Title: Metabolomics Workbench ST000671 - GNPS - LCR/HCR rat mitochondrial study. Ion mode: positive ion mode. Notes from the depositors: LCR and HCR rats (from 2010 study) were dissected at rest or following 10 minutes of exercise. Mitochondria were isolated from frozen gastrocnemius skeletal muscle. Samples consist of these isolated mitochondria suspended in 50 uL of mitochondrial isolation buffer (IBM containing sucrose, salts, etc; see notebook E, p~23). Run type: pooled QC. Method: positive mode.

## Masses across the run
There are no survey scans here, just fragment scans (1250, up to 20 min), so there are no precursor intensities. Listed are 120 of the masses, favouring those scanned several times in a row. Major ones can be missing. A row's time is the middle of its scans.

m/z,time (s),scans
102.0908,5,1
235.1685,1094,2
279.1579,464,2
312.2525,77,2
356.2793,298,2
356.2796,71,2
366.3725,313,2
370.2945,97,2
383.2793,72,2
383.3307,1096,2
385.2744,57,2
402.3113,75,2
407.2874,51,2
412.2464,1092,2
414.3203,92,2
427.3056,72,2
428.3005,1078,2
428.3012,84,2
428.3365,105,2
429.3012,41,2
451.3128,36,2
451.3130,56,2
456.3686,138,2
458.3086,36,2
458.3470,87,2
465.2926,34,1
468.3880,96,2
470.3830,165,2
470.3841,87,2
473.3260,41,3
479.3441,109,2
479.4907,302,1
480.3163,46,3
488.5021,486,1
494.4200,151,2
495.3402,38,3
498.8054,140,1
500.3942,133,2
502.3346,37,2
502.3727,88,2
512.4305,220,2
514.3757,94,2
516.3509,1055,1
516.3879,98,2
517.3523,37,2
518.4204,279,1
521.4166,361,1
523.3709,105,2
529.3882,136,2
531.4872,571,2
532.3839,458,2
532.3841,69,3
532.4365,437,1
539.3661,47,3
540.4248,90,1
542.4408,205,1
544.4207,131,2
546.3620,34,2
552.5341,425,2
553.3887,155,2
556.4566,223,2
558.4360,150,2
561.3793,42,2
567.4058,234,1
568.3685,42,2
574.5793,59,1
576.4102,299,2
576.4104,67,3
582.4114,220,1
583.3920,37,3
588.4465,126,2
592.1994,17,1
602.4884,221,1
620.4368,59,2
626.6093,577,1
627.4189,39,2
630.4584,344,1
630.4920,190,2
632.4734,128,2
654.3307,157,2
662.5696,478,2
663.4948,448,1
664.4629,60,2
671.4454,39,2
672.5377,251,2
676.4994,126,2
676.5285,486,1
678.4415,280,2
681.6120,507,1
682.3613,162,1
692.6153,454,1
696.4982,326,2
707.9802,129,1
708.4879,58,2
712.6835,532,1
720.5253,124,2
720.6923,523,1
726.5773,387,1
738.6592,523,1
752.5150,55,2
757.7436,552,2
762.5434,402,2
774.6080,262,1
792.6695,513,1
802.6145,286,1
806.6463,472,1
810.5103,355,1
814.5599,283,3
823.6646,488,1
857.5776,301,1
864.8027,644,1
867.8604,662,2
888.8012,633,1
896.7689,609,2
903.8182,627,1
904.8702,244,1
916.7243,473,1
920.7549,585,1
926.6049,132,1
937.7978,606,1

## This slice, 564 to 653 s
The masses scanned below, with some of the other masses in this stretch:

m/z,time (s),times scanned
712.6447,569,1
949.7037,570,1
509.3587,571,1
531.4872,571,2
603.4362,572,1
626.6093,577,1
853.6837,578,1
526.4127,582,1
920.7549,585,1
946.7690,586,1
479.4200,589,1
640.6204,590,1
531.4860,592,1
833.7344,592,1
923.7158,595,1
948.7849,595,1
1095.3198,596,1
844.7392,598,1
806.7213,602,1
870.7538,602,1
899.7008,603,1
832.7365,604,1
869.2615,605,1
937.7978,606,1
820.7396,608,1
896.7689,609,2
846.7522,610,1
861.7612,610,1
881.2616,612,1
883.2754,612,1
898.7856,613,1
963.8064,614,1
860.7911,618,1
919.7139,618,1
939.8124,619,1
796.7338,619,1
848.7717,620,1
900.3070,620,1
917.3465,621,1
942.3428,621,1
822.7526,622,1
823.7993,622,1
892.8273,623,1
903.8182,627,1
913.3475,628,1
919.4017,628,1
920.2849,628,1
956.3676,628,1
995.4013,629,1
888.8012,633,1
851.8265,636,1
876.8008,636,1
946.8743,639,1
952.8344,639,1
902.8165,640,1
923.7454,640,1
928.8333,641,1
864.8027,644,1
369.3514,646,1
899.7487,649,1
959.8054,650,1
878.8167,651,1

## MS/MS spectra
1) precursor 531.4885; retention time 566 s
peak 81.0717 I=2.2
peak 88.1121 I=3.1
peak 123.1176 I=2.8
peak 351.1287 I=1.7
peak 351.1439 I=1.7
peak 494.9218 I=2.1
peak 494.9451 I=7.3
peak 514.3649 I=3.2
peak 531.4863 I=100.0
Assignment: Fragments with one fitting formula: 123.1176 C9H15+, 88.1121 C5H14N+.

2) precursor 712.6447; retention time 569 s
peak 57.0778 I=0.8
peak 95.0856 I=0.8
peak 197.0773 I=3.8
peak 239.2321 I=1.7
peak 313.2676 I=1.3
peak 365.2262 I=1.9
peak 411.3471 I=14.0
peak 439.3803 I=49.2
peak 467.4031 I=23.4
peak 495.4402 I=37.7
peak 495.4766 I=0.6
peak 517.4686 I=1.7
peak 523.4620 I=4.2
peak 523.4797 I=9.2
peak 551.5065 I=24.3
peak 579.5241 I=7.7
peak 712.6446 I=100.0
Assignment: Fragments: 551.5065 C35H67O4+, 495.4402 C31H59O4+, 439.3803 C27H51O4+, 411.3471 C25H47O4+. Level 3: TG 40:0 | C43H82O6 | [M+NH4]+.

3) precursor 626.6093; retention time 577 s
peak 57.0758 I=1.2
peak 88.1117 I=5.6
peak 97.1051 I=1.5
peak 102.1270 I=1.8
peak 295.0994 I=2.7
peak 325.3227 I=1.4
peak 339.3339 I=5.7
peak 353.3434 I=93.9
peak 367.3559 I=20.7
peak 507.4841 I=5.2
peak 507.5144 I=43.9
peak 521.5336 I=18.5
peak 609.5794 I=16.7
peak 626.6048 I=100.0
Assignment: Candidate ion formulas, none certain: C39H80NO4+ 0.89. Fragments with one fitting formula: 88.1117 C5H14N+.

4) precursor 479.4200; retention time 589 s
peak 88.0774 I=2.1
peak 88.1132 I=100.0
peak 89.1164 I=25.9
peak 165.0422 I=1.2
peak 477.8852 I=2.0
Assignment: Candidate ion formulas, none certain: C29H55N2O3+ 0.33. Fragments with one fitting formula: 88.1132 C5H14N+.

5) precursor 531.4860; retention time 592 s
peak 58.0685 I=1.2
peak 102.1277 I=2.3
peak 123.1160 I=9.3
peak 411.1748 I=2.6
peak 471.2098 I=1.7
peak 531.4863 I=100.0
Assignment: Candidate ion formulas, none certain: C34H63N2O2+ 0.16. Fragments with one fitting formula: 102.1277 C6H16N+.

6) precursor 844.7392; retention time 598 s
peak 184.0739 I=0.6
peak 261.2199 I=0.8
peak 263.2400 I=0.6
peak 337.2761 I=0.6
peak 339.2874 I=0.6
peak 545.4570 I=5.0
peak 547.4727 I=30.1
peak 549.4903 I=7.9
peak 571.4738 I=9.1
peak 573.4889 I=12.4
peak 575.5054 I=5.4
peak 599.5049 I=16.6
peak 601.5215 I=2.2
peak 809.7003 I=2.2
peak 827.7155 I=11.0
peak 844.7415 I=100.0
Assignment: [M+NH4]+ of TG 50:4, C53H94O6 (rule-based lipid annotation). Sum composition; the individual chains are not resolved.

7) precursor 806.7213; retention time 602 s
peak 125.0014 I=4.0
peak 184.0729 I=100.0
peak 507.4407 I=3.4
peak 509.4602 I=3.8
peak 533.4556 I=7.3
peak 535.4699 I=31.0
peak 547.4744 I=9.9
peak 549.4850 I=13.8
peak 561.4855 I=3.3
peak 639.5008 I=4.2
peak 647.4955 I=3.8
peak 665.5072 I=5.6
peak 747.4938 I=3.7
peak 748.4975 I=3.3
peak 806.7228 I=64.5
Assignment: Lipid: TG 47:2 (C50H92O6, [M+NH4]+).

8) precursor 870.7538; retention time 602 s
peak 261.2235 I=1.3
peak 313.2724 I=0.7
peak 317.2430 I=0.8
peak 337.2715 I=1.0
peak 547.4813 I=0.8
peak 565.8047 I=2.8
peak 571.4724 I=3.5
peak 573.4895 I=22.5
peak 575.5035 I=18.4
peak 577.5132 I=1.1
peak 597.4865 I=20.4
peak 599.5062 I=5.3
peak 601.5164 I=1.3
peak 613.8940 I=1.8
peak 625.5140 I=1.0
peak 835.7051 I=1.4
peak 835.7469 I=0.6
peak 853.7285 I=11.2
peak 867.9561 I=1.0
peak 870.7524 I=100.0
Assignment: Peaks explained: 597.4865 C39H65O4+, 573.4895 C37H65O4+. [M+NH4]+ of TG 52:5, C55H96O6 (rule-based lipid annotation).

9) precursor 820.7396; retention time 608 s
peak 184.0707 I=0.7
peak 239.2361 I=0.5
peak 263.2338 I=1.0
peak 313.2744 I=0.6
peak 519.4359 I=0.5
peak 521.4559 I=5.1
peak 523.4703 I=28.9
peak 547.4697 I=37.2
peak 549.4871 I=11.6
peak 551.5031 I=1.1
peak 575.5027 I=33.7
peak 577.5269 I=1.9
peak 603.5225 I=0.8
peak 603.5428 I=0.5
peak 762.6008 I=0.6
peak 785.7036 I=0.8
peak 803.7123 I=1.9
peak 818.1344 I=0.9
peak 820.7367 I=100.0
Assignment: Assigned product ions: 803.7123 C51H95O6+, 575.5027 C37H67O4+, 549.4871 C35H65O4+, 547.4697 C35H63O4+, 523.4703 C33H63O4+, 521.4559 C33H61O4+. [M+NH4]+ of TG 48:2, C51H94O6 (rule-based lipid annotation).

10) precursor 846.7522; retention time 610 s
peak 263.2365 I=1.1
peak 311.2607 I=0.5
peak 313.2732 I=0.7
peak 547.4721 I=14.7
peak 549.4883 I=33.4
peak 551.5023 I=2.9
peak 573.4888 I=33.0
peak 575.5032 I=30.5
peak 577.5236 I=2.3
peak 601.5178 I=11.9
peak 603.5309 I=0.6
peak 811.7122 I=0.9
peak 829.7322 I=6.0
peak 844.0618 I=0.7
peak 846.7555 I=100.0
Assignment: Assigned ions: 573.4888 C37H65O4+, 549.4883 C35H65O4+. triacylglycerol; TG 50:3; C53H96O6; [M+NH4]+.

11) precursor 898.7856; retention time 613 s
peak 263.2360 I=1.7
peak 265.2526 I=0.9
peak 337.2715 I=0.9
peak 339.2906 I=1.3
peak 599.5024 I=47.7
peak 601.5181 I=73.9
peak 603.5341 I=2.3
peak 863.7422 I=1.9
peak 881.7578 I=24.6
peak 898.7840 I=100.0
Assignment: Assigned product ions: 601.5181 C39H69O4+, 599.5024 C39H67O4+. [M+NH4]+ of TG 54:5, C57H100O6 (rule-based lipid annotation).

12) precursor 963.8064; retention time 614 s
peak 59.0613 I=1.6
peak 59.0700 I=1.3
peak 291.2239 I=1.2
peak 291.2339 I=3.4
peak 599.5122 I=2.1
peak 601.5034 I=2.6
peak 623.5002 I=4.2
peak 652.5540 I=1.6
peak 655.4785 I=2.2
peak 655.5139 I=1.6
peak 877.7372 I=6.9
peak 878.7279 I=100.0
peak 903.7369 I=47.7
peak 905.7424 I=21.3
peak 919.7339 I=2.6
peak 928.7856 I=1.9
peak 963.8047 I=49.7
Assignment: Ion formula probably C61H107N2O6+. This ion alone may not settle the call. Confidence 0.58.

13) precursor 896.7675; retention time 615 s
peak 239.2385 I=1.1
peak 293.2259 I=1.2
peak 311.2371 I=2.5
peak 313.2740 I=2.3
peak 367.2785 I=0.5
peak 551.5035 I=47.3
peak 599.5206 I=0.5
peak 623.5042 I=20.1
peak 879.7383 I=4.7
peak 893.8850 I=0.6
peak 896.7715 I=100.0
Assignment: Assigned product ions: 623.5042 C41H67O4+, 551.5035 C35H67O4+, 311.2371 C22H31O+. [M+NH4]+ of TG 54:6, C57H98O6 (rule-based lipid annotation).

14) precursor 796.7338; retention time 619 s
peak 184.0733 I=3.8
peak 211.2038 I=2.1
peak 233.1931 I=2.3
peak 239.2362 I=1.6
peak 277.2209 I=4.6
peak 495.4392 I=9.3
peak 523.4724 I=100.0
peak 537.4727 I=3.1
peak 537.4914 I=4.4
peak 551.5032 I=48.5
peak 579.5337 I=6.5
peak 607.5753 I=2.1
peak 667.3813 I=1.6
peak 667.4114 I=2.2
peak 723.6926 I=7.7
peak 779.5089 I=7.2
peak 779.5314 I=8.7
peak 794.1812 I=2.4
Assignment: Assigned ions: 551.5032 C35H67O4+, 523.4724 C33H63O4+, 495.4392 C31H59O4+. Level 3: TG 46:0 | C49H94O6 | [M+NH4]+.

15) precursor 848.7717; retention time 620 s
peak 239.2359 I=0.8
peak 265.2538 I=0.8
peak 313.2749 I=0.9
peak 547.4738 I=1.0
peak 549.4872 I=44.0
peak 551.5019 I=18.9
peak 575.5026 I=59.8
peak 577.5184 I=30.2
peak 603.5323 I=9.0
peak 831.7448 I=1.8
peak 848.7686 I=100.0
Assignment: Lipid: TG 50:2 (C53H98O6, [M+NH4]+).

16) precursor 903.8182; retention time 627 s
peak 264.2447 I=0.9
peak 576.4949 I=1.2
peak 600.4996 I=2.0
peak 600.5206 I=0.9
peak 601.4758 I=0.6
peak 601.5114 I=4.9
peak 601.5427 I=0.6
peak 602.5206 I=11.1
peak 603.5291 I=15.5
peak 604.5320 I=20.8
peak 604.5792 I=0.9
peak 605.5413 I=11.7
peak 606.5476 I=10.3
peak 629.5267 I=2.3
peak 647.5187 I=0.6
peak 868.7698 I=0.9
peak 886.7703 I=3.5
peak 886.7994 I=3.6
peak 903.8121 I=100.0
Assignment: Ion formula probably C57H108NO6+. The selected precursor is its M+1 isotope peak. Confidence 0.68.

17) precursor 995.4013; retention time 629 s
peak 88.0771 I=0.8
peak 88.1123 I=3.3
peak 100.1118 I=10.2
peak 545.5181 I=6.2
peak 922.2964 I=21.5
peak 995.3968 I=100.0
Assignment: Fragments with one fitting formula: 100.1118 C6H14N+, 88.1123 C5H14N+.

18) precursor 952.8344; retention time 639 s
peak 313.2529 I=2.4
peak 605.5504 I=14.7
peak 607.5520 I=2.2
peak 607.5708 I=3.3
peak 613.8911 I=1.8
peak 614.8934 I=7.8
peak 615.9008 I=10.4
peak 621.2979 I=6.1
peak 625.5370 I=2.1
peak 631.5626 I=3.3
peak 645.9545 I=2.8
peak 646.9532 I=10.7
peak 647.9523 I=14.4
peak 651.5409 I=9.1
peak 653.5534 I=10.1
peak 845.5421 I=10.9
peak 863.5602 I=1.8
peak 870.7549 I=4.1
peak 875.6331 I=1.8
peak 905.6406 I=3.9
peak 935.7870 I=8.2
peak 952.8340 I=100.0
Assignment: Assigned ions: 870.7549 C55H100NO6+, 653.5534 C43H73O4+, 631.5626 C41H75O4+, 625.5370 C38H73O6+, 605.5504 C39H73O4+, 313.2529 C22H33O+. Ion formula C61H110NO6+; adduct and structure open.

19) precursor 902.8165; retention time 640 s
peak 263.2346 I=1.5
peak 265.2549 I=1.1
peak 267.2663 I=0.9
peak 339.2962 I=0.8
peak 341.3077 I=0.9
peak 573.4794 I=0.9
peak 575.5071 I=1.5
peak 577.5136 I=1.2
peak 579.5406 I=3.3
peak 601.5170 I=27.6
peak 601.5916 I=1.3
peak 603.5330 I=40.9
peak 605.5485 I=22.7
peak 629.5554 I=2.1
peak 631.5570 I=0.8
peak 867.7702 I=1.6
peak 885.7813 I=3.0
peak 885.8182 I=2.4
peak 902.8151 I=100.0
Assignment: Fragment formulas: 603.5330 C39H71O4+, 601.5170 C39H69O4+. Lipid: TG 54:3 (C57H104O6, [M+NH4]+).

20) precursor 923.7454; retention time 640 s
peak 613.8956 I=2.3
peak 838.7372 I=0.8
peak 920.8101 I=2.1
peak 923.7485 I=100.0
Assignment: Comes out with scan 19, and the two masses fit one molecule, C57H104O6, as [M+NH4]+ there and [M+K]+ here. So this ion is probably C57H104KO6+.

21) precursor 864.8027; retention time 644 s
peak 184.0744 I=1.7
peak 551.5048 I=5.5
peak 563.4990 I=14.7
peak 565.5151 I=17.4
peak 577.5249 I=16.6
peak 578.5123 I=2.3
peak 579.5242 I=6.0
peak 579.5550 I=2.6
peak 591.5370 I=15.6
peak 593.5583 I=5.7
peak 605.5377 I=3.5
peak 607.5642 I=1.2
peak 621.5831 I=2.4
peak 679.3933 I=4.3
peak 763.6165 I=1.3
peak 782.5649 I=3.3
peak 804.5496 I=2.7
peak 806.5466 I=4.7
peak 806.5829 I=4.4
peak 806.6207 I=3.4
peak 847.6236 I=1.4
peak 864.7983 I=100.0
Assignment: Fragment formulas: 621.5831 C40H77O4+, 607.5642 C39H75O4+, 591.5370 C38H71O4+, 578.5123 C36H68NO4+, 551.5048 C35H67O4+. Ion formula C54H106NO6+; adduct and structure open.

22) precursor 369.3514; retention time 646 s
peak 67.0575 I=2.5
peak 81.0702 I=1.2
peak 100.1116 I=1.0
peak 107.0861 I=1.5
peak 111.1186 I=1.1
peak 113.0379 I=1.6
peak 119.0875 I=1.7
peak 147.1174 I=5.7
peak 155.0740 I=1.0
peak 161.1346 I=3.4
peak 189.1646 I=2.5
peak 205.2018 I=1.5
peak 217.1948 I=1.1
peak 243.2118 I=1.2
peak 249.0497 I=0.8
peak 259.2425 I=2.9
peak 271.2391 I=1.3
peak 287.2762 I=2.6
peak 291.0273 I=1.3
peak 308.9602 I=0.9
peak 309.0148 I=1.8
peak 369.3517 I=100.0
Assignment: Peaks explained: 259.2425 C19H31+, 189.1646 C14H21+, 147.1174 C11H15+, 107.0861 C8H11+. Ion formula C27H45+; adduct and structure open.

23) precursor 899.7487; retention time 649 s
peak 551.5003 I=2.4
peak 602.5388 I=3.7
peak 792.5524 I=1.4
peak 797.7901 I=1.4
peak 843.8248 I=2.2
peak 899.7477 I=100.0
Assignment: Ion formula C55H104KO6+; adduct and structure open. This ion alone may not settle the call.

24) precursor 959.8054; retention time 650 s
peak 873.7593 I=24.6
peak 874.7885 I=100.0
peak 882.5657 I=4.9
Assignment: Ion formula probably C61H108NaO6+. This ion alone may not settle the call.

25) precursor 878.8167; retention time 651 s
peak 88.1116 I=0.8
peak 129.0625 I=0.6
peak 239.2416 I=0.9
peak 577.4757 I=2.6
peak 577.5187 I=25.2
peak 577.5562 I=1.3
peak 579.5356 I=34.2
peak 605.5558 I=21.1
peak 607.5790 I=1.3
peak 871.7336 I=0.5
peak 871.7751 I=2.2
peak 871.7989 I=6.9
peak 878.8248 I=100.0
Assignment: Assigned product ions: 579.5356 C37H71O4+, 577.5187 C37H69O4+. triacylglycerol; TG 52:1; C55H104O6; [M+NH4]+.

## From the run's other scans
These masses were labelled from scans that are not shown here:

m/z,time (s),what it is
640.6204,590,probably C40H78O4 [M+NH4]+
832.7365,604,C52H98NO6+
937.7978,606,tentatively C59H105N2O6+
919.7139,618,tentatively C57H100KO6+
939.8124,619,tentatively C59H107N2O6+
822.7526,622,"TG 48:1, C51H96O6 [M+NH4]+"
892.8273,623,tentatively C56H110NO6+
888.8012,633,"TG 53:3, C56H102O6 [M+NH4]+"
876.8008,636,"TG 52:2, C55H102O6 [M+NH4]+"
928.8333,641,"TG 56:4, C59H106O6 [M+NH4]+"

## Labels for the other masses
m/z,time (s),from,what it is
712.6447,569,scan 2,"TG 40:0, C43H82O6 [M+NH4]+"
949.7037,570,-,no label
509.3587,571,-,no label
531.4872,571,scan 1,no label
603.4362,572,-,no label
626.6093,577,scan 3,no label
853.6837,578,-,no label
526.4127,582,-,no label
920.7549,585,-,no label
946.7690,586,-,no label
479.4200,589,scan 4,no label
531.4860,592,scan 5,no label
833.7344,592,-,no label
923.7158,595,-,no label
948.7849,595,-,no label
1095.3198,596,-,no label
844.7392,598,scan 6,"TG 50:4, C53H94O6 [M+NH4]+"
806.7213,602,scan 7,"TG 47:2, C50H92O6 [M+NH4]+"
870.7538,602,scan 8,"TG 52:5, C55H96O6 [M+NH4]+"
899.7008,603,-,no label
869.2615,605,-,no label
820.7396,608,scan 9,"TG 48:2, C51H94O6 [M+NH4]+"
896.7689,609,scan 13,"TG 54:6, C57H98O6 [M+NH4]+"
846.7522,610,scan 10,"TG 50:3, C53H96O6 [M+NH4]+"
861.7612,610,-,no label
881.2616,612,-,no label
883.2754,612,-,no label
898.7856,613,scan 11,"TG 54:5, C57H100O6 [M+NH4]+"
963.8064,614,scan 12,tentatively C61H107N2O6+
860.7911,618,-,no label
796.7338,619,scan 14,"TG 46:0, C49H94O6 [M+NH4]+"
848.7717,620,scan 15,"TG 50:2, C53H98O6 [M+NH4]+"
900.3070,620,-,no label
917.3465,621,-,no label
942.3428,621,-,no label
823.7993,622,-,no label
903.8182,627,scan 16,perhaps an isotope peak of C57H108NO6+
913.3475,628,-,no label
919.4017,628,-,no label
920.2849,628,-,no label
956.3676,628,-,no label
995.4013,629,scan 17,no label
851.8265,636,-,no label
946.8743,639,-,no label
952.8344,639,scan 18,probably C61H110NO6+
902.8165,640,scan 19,"TG 54:3, C57H104O6 [M+NH4]+"
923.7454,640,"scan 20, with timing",probably [M+K]+ of the molecule that gives 902.8165 (TG 54:3)
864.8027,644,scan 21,probably C54H106NO6+
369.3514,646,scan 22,probably C27H45+
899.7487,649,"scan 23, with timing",probably [M+K]+ of the molecule that gives 878.8167 (TG 52:1)
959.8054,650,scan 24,tentatively C61H108NaO6+
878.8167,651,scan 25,"TG 52:1, C55H104O6 [M+NH4]+"

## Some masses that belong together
- At 640 s, 2 masses probably come from one molecule, TG 54:3 (C57H104O6): 902.8165 [M+NH4]+ and 923.7454 [M+K]+.
- At 651 s, 2 masses probably come from one molecule, TG 52:1 (C55H104O6): 878.8167 [M+NH4]+ and 899.7487 [M+K]+.